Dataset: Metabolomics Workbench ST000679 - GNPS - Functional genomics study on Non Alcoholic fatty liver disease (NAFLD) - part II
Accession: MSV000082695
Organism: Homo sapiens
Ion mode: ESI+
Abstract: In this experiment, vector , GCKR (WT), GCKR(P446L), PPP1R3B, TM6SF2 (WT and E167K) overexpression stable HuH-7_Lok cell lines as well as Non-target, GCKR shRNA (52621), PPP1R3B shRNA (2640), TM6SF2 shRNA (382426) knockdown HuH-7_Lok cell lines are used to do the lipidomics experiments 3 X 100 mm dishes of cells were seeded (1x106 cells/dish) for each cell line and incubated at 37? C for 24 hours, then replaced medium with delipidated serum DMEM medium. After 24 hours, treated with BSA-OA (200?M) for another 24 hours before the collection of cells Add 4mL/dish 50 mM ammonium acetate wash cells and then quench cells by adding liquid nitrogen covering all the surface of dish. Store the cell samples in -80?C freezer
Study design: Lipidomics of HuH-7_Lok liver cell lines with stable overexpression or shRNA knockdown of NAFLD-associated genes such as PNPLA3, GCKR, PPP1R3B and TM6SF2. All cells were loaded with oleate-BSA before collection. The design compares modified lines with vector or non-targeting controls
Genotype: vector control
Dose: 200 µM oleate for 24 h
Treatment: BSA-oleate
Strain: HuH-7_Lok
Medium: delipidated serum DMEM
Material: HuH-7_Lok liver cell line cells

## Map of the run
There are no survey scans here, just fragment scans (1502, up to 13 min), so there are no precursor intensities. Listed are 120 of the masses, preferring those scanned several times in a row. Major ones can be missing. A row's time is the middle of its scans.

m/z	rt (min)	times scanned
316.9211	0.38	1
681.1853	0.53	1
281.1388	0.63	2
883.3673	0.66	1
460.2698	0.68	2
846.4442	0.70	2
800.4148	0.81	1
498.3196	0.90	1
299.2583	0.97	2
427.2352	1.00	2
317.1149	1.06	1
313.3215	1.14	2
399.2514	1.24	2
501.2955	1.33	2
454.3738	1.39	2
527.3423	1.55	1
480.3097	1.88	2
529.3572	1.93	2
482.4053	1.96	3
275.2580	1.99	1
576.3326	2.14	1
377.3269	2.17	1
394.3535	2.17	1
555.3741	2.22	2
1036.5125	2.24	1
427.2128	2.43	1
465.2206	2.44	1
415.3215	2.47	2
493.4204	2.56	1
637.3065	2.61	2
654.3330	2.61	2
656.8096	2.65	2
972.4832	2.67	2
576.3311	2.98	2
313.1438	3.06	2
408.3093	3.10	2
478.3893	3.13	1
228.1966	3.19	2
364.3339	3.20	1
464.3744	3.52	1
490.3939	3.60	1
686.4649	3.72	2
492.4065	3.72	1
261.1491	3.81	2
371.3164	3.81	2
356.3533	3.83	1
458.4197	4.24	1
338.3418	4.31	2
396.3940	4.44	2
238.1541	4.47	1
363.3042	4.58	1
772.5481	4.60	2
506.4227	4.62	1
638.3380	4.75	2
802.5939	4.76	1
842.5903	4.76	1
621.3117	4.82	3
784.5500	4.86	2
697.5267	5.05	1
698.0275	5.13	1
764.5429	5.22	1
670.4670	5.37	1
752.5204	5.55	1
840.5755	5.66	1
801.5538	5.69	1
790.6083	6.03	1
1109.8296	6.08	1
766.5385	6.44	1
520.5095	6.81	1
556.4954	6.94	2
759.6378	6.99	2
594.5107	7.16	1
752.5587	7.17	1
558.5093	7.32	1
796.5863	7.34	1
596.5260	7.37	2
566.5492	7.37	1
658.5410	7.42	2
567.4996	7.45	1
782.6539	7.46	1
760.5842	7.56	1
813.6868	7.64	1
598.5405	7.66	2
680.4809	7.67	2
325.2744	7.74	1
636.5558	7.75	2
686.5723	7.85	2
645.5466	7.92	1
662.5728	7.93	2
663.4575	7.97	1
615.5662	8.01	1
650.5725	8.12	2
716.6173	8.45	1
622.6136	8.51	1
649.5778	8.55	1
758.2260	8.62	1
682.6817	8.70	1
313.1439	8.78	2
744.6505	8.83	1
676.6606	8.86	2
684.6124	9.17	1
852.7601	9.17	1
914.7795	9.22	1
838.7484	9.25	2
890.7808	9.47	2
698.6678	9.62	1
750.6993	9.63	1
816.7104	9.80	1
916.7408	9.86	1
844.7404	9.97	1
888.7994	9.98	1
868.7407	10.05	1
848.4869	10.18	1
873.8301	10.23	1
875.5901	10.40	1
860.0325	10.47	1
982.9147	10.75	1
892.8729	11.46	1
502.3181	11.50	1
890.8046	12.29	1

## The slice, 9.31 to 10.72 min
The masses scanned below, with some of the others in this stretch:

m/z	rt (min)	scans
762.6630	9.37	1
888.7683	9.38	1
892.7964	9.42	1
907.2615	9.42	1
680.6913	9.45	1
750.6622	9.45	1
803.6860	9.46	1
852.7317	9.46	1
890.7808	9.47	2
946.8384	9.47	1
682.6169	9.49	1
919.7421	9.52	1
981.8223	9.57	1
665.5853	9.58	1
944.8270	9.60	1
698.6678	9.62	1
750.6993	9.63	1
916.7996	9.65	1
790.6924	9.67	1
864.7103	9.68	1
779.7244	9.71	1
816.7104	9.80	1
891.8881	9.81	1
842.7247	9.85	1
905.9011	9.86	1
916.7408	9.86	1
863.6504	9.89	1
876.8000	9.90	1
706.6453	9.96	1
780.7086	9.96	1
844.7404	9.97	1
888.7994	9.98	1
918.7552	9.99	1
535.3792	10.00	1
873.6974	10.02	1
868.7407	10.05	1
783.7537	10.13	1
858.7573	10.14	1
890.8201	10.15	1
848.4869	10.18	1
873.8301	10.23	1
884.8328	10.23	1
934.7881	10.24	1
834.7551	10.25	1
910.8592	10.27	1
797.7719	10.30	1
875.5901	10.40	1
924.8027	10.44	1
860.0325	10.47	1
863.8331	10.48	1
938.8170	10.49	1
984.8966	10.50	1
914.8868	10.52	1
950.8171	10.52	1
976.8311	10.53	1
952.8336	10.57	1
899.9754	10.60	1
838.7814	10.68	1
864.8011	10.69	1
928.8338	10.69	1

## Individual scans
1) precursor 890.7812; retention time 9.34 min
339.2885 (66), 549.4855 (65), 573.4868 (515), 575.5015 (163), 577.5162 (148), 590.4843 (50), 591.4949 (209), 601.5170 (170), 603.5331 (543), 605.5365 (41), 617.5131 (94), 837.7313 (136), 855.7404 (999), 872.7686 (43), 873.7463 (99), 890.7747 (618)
Ion formula probably C55H104NO7+.
Fragment ions:
- 339.2885: C21H39O3+
- 549.4855: C35H65O4+
- 573.4868: C37H65O4+
- 575.5015: C37H67O4+
- 577.5162: C37H69O4+
- 591.4949: C37H67O5+
- 601.5170: C39H69O4+
- 603.5331: C39H71O4+
- 617.5131: C39H69O5+
- 837.7313: C55H97O5+
- 855.7404: C55H99O6+
- 872.7686: C55H102NO6+
- 890.7747: precursor

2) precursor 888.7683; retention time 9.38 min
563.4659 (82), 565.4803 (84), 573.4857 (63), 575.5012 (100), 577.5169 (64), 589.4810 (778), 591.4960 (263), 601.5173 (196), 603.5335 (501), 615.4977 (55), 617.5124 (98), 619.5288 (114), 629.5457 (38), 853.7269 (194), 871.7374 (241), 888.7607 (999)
Likely formula C55H98O7 ([M+NH4]+, ion C55H102NO7+). Likely class: Glycerolipids.
Fragment ions:
- 563.4659: C35H63O5+
- 565.4803: C35H65O5+
- 573.4857: C37H65O4+
- 575.5012: C37H67O4+
- 577.5169: C37H69O4+
- 589.4810: C37H65O5+
- 591.4960: C37H67O5+
- 601.5173: C39H69O4+
- 603.5335: C39H71O4+
- 615.4977: C39H67O5+
- 617.5124: C39H69O5+
- 619.5288: C39H71O5+
- 629.5457: C41H73O4+
- 853.7269: C55H97O6+
- 871.7374: C55H99O7+
- 888.7607: precursor

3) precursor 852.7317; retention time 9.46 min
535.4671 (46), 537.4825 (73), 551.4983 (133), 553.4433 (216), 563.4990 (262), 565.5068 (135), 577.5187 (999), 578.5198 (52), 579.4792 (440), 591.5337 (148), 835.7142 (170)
Ion formula probably C51H98NO8+.
Fragment ions:
- 553.4433: C33H61O6+
- 577.5187: C37H69O4+
- 579.4792: C32H67O8+
- 591.5337: C38H71O4+

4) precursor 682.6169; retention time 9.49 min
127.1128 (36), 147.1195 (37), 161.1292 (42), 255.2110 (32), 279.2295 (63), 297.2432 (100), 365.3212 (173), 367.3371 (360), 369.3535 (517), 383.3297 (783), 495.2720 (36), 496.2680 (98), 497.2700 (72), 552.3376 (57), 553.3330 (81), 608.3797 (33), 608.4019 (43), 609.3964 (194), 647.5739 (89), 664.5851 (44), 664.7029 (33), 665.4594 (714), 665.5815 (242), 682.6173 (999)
Probably CE 18:2;O, C45H76O3, as [M+NH4]+.
Fragment ions:
- 255.2110: C19H27+
- 297.2432: C18H33O3+
- 365.3212: C27H41+
- 367.3371: C27H43+
- 369.3535: C27H45+
- 383.3297: C27H43O+
- 647.5739: C45H75O2+
- 682.6173: precursor

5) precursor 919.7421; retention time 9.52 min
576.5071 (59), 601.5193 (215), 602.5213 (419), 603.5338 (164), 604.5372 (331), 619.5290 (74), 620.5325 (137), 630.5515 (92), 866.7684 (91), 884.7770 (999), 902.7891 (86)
Ion formula C57H100NaO7+; adduct and structure open. This ion alone may not settle the call.

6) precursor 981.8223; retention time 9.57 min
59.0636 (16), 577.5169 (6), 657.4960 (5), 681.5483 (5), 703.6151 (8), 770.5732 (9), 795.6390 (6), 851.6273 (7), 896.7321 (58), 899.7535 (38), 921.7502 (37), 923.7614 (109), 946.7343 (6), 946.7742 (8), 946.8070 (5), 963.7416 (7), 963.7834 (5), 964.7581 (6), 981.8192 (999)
Ion formula probably C61H109N2O7+. This ion alone may not settle the call.
Fragment ions:
- 681.5483: C44H73O5+
- 896.7321: C56H98NO7+
- 921.7502: C59H101O7+
- 923.7614: C58H101NO7+•
- 981.8192: precursor

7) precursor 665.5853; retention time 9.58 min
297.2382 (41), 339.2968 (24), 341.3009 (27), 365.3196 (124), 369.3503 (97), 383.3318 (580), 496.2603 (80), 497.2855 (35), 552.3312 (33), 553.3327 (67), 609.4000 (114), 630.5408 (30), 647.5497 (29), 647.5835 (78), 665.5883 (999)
Candidate ion formulas, none certain: C45H77O3+ 0.20. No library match.

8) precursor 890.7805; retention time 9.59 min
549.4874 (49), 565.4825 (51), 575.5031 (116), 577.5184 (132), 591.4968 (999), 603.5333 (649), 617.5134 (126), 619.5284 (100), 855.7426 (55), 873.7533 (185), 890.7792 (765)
Ion formula probably C55H104NO7+.
Fragment ions:
- 549.4874: C35H65O4+
- 565.4825: C35H65O5+
- 575.5031: C37H67O4+
- 577.5184: C37H69O4+
- 591.4968: C37H67O5+
- 603.5333: C39H71O4+
- 617.5134: C39H69O5+
- 619.5284: C39H71O5+
- 855.7426: C55H99O6+
- 873.7533: C55H101O7+
- 890.7792: precursor

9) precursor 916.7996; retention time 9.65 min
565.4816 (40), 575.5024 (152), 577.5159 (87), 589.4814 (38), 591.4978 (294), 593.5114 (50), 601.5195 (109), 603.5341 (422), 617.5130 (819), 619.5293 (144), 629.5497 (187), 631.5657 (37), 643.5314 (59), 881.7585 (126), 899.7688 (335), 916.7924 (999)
Likely formula C57H102O7 ([M+NH4]+, ion C57H106NO7+).
Fragment ions:
- 565.4816: C35H65O5+
- 575.5024: C37H67O4+
- 577.5159: C37H69O4+
- 589.4814: C37H65O5+
- 591.4978: C37H67O5+
- 593.5114: C37H69O5+
- 601.5195: C39H69O4+
- 603.5341: C39H71O4+
- 617.5130: C39H69O5+
- 619.5293: C39H71O5+
- 629.5497: C41H73O4+
- 631.5657: C41H75O4+
- 643.5314: C41H71O5+
- 881.7585: C57H101O6+
- 899.7688: C57H103O7+
- 916.7924: precursor

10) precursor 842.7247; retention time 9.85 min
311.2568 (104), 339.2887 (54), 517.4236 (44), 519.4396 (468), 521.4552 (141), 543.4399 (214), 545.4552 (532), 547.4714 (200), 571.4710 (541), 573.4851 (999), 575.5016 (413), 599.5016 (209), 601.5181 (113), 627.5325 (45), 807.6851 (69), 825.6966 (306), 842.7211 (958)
Level 3: TG 50:5 | C53H92O6 | [M+NH4]+. Sum composition; the individual chains are not resolved.
Fragment ions:
- 311.2568: C19H35O3+
- 339.2887: C21H39O3+
- 517.4236: C33H57O4+
- 519.4396: C33H59O4+
- 521.4552: C33H61O4+
- 543.4399: C35H59O4+
- 545.4552: C35H61O4+
- 547.4714: C35H63O4+
- 571.4710: C37H63O4+
- 573.4851: C37H65O4+
- 575.5016: C37H67O4+
- 599.5016: C39H67O4+
- 601.5181: C39H69O4+
- 627.5325: C41H71O4+
- 807.6851: C53H91O5+
- 825.6966: C53H93O6+
- 842.7211: precursor

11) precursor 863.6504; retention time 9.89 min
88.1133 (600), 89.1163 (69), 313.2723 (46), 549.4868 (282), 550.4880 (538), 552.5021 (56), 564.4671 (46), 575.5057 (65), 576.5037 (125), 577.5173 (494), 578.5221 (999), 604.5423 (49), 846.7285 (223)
Elutes with scan 10, and together they fit one molecule, C53H92O6, as [M+NH4]+ there and [M+K]+ here. That would make the ion C53H92KO6+.
Fragment ions:
- 313.2723: C19H37O3+
- 549.4868: C35H65O4+
- 550.4880: C37H67K+•
- 575.5057: C37H67O4+
- 576.5037: C39H69K+•
- 577.5173: C37H69O4+
- 578.5221: C39H71K+•

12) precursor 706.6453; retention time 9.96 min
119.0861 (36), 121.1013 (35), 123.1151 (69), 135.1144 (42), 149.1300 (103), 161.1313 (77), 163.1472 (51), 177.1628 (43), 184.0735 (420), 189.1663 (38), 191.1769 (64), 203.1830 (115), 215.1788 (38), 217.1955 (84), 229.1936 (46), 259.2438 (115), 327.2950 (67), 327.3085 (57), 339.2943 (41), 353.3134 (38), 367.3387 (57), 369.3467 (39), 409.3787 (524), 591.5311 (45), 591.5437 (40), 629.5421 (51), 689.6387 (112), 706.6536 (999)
By mass alone: 121.1013 C9H13+, 119.0861 C9H11+. No formula scored well. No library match.

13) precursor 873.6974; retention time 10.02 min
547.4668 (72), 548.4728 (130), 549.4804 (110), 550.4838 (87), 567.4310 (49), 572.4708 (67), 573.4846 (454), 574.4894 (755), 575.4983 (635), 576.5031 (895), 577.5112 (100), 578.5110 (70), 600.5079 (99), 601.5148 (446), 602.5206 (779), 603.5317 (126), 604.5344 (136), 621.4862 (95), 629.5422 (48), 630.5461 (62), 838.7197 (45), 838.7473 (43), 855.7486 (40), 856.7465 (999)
Ion formula C55H94NaO6+; adduct and structure open. This ion alone may not settle the call.
Fragment ions:
- 547.4668: C33H64NaO4+
- 575.4983: C35H68NaO4+

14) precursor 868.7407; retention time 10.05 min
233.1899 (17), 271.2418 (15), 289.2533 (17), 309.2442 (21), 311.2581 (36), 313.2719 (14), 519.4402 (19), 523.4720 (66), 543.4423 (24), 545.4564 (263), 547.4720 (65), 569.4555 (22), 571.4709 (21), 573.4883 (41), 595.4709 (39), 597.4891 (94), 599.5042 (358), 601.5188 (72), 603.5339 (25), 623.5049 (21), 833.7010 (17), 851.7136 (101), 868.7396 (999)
Lipid: TG 52:6 (C55H94O6, [M+NH4]+). Sum composition; the individual chains are not resolved.
Fragment ions:
- 233.1899: C16H25O+
- 271.2418: C20H31+
- 289.2533: C20H33O+
- 311.2581: C19H35O3+
- 313.2719: C19H37O3+
- 519.4402: C33H59O4+
- 523.4720: C33H63O4+
- 543.4423: C35H59O4+
- 545.4564: C35H61O4+
- 547.4720: C35H63O4+
- 569.4555: C37H61O4+
- 571.4709: C37H63O4+
- 573.4883: C37H65O4+
- 595.4709: C39H63O4+
- 597.4891: C39H65O4+
- 599.5042: C39H67O4+
- 601.5188: C39H69O4+
- 603.5339: C39H71O4+
- 623.5049: C41H67O4+
- 833.7010: C55H93O5+
- 851.7136: C55H95O6+
- 868.7396: precursor

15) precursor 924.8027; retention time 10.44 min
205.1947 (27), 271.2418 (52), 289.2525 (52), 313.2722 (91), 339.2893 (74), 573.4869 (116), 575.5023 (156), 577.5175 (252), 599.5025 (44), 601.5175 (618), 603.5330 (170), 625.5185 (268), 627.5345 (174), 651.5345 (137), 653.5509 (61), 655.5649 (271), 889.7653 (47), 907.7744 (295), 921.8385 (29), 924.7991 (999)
Lipid: TG 56:6 (C59H102O6, [M+NH4]+).
Fragment ions:
- 205.1947: C15H25+
- 271.2418: C20H31+
- 289.2525: C20H33O+
- 313.2722: C19H37O3+
- 339.2893: C21H39O3+
- 573.4869: C37H65O4+
- 575.5023: C37H67O4+
- 577.5175: C37H69O4+
- 599.5025: C39H67O4+
- 601.5175: C39H69O4+
- 603.5330: C39H71O4+
- 625.5185: C41H69O4+
- 627.5345: C41H71O4+
- 651.5345: C43H71O4+
- 653.5509: C43H73O4+
- 655.5649: C43H75O4+
- 889.7653: C59H101O5+
- 907.7744: C59H103O6+
- 924.7991: precursor

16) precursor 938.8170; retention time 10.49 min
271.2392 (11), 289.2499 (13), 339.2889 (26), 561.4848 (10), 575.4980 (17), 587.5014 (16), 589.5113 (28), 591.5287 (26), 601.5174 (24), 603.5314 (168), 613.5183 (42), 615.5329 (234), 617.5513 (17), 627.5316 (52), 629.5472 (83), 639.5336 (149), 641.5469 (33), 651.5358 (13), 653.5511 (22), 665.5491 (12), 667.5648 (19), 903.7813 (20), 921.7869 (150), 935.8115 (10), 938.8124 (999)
triacylglycerol; TG 57:6; C60H104O6; [M+NH4]+.
Fragment ions:
- 339.2889: C21H39O3+
- 561.4848: C36H65O4+
- 587.5014: C38H67O4+
- 601.5174: C39H69O4+
- 603.5314: C39H71O4+
- 613.5183: C40H69O4+
- 615.5329: C40H71O4+
- 617.5513: C40H73O4+
- 627.5316: C41H71O4+
- 629.5472: C41H73O4+
- 639.5336: C42H71O4+
- 641.5469: C42H73O4+
- 651.5358: C43H71O4+
- 653.5511: C43H73O4+
- 665.5491: C44H73O4+
- 667.5648: C44H75O4+
- 903.7813: C60H103O5+
- 921.7869: C60H105O6+
- 938.8124: precursor

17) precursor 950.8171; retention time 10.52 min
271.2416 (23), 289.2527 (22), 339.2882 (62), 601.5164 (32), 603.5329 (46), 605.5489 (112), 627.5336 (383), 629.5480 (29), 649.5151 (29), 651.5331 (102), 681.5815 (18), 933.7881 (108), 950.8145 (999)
Level 3: TG 58:7 | C61H104O6 | [M+NH4]+. Sum composition; the individual chains are not resolved.
Fragment ions:
- 271.2416: C20H31+
- 289.2527: C20H33O+
- 339.2882: C21H39O3+
- 601.5164: C39H69O4+
- 603.5329: C39H71O4+
- 605.5489: C39H73O4+
- 627.5336: C41H71O4+
- 629.5480: C41H73O4+
- 649.5151: C43H69O4+
- 651.5331: C43H71O4+
- 681.5815: C45H77O4+
- 933.7881: C61H105O6+
- 950.8145: precursor

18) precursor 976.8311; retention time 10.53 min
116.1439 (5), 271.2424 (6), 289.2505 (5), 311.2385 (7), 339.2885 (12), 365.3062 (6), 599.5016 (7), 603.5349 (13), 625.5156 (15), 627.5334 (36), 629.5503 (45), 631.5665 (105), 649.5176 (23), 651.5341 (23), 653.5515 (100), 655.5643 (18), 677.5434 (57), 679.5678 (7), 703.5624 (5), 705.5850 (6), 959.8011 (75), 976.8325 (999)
Lipid: TG 60:8 (C63H106O6, [M+NH4]+). Only the total of carbons and double bonds is known.
Fragment ions:
- 116.1439: C7H18N+
- 271.2424: C20H31+
- 289.2505: C20H33O+
- 311.2385: C22H31O+
- 339.2885: C21H39O3+
- 365.3062: C23H41O3+
- 599.5016: C39H67O4+
- 603.5349: C39H71O4+
- 625.5156: C41H69O4+
- 627.5334: C41H71O4+
- 629.5503: C41H73O4+
- 631.5665: C41H75O4+
- 649.5176: C43H69O4+
- 651.5341: C43H71O4+
- 653.5515: C43H73O4+
- 655.5643: C43H75O4+
- 679.5678: C45H75O4+
- 703.5624: C47H75O4+
- 705.5850: C47H77O4+
- 959.8011: C63H107O6+
- 976.8325: precursor

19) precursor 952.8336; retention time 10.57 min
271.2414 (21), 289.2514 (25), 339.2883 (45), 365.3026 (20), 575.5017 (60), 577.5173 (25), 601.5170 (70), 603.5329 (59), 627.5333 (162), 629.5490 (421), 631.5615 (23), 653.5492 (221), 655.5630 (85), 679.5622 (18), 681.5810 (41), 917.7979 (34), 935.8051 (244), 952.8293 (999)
[M+NH4]+ of TG 58:6, C61H106O6 (rule-based lipid annotation).
Fragment ions:
- 271.2414: C20H31+
- 289.2514: C20H33O+
- 339.2883: C21H39O3+
- 365.3026: C23H41O3+
- 575.5017: C37H67O4+
- 577.5173: C37H69O4+
- 601.5170: C39H69O4+
- 603.5329: C39H71O4+
- 627.5333: C41H71O4+
- 629.5490: C41H73O4+
- 631.5615: C41H75O4+
- 653.5492: C43H73O4+
- 655.5630: C43H75O4+
- 679.5622: C45H75O4+
- 681.5810: C45H77O4+
- 917.7979: C61H105O5+
- 935.8051: C61H107O6+
- 952.8293: precursor

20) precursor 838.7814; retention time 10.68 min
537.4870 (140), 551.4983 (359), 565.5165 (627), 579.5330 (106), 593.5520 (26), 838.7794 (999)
Likely formula C52H100O6 ([M+NH4]+, ion C52H104NO6+).
Fragment ions:
- 537.4870: C34H65O4+
- 565.5165: C36H69O4+
- 579.5330: C37H71O4+
- 593.5520: C38H73O4+
- 838.7794: precursor

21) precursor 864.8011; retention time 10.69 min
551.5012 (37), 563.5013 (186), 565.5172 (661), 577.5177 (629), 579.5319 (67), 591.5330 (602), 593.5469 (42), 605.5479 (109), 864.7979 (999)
triacylglycerol; TG 51:1; C54H102O6; [M+NH4]+. Sum composition; the individual chains are not resolved.
Fragment ions:
- 551.5012: C35H67O4+
- 563.5013: C36H67O4+
- 565.5172: C36H69O4+
- 577.5177: C37H69O4+
- 579.5319: C37H71O4+
- 591.5330: C38H71O4+
- 593.5469: C38H73O4+
- 605.5479: C39H73O4+
- 864.7979: precursor

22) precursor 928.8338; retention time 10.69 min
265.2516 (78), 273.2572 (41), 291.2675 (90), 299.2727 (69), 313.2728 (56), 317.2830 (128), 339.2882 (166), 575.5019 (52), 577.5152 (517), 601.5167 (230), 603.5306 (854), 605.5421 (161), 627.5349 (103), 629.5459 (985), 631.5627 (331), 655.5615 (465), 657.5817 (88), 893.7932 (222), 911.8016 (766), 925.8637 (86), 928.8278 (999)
Lipid: TG 56:4 (C59H106O6, [M+NH4]+).
Fragment ions:
- 265.2516: C18H33O+
- 273.2572: C20H33+
- 291.2675: C20H35O+
- 299.2727: C22H35+
- 313.2728: C19H37O3+
- 317.2830: C22H37O+
- 339.2882: C21H39O3+
- 575.5019: C37H67O4+
- 577.5152: C37H69O4+
- 601.5167: C39H69O4+
- 603.5306: C39H71O4+
- 627.5349: C41H71O4+
- 629.5459: C41H73O4+
- 631.5627: C41H75O4+
- 655.5615: C43H75O4+
- 657.5817: C43H77O4+
- 893.7932: C59H105O5+
- 911.8016: C59H107O6+
- 928.8278: precursor

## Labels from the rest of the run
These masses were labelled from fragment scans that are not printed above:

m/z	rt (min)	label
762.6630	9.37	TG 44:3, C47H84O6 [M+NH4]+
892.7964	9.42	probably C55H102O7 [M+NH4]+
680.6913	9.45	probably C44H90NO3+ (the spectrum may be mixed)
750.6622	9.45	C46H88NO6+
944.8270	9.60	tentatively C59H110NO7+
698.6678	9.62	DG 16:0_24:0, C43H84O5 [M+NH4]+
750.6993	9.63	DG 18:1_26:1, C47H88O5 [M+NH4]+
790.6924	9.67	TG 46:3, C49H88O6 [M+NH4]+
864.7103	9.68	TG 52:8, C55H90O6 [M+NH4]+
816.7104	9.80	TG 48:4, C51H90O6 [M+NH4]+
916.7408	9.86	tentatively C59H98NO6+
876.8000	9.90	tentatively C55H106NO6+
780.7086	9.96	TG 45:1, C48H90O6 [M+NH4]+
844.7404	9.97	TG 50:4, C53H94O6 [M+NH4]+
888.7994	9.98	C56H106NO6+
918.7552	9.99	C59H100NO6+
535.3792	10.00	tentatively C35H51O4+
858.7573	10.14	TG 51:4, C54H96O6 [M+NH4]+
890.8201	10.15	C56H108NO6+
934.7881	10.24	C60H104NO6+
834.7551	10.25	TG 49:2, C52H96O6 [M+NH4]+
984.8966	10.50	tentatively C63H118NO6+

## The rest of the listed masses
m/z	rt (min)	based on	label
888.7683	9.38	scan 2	probably C55H98O7 [M+NH4]+
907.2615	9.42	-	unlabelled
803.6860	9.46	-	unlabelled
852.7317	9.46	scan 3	tentatively C51H98NO8+
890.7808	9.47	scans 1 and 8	tentatively C55H104NO7+
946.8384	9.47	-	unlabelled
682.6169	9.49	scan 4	likely CE 18:2;O, C45H76O3 [M+NH4]+
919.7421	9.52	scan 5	probably C57H100NaO7+
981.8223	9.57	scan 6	tentatively C61H109N2O7+
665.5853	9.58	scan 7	unlabelled
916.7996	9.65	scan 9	probably C57H102O7 [M+NH4]+
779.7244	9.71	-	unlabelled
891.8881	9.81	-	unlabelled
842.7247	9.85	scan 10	TG 50:5, C53H92O6 [M+NH4]+
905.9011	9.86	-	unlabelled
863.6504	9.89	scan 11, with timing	probably [M+K]+ of the molecule that gives 842.7247 (TG 50:5)
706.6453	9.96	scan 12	unlabelled
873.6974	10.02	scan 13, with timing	probably [M+Na]+ of the molecule that gives 868.7407 (TG 52:6)
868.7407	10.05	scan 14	TG 52:6, C55H94O6 [M+NH4]+
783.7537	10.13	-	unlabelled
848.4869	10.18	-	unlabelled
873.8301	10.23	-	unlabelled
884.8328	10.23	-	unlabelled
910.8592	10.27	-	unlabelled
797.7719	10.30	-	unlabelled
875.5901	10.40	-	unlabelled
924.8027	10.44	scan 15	TG 56:6, C59H102O6 [M+NH4]+
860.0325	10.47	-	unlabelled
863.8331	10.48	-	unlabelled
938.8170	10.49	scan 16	TG 57:6, C60H104O6 [M+NH4]+
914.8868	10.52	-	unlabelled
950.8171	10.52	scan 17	TG 58:7, C61H104O6 [M+NH4]+
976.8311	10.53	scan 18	TG 60:8, C63H106O6 [M+NH4]+
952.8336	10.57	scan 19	TG 58:6, C61H106O6 [M+NH4]+
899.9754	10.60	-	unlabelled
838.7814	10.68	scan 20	probably C52H100O6 [M+NH4]+
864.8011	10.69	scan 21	TG 51:1, C54H102O6 [M+NH4]+
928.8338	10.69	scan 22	TG 56:4, C59H106O6 [M+NH4]+

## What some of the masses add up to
- At 9.85 min, 2 masses probably come from one molecule, TG 50:5 (C53H92O6): 842.7247 [M+NH4]+ and 863.6504 [M+K]+.
- At 10.05 min, 2 masses probably come from one molecule, TG 52:6 (C55H94O6): 868.7407 [M+NH4]+ and 873.6974 [M+Na]+.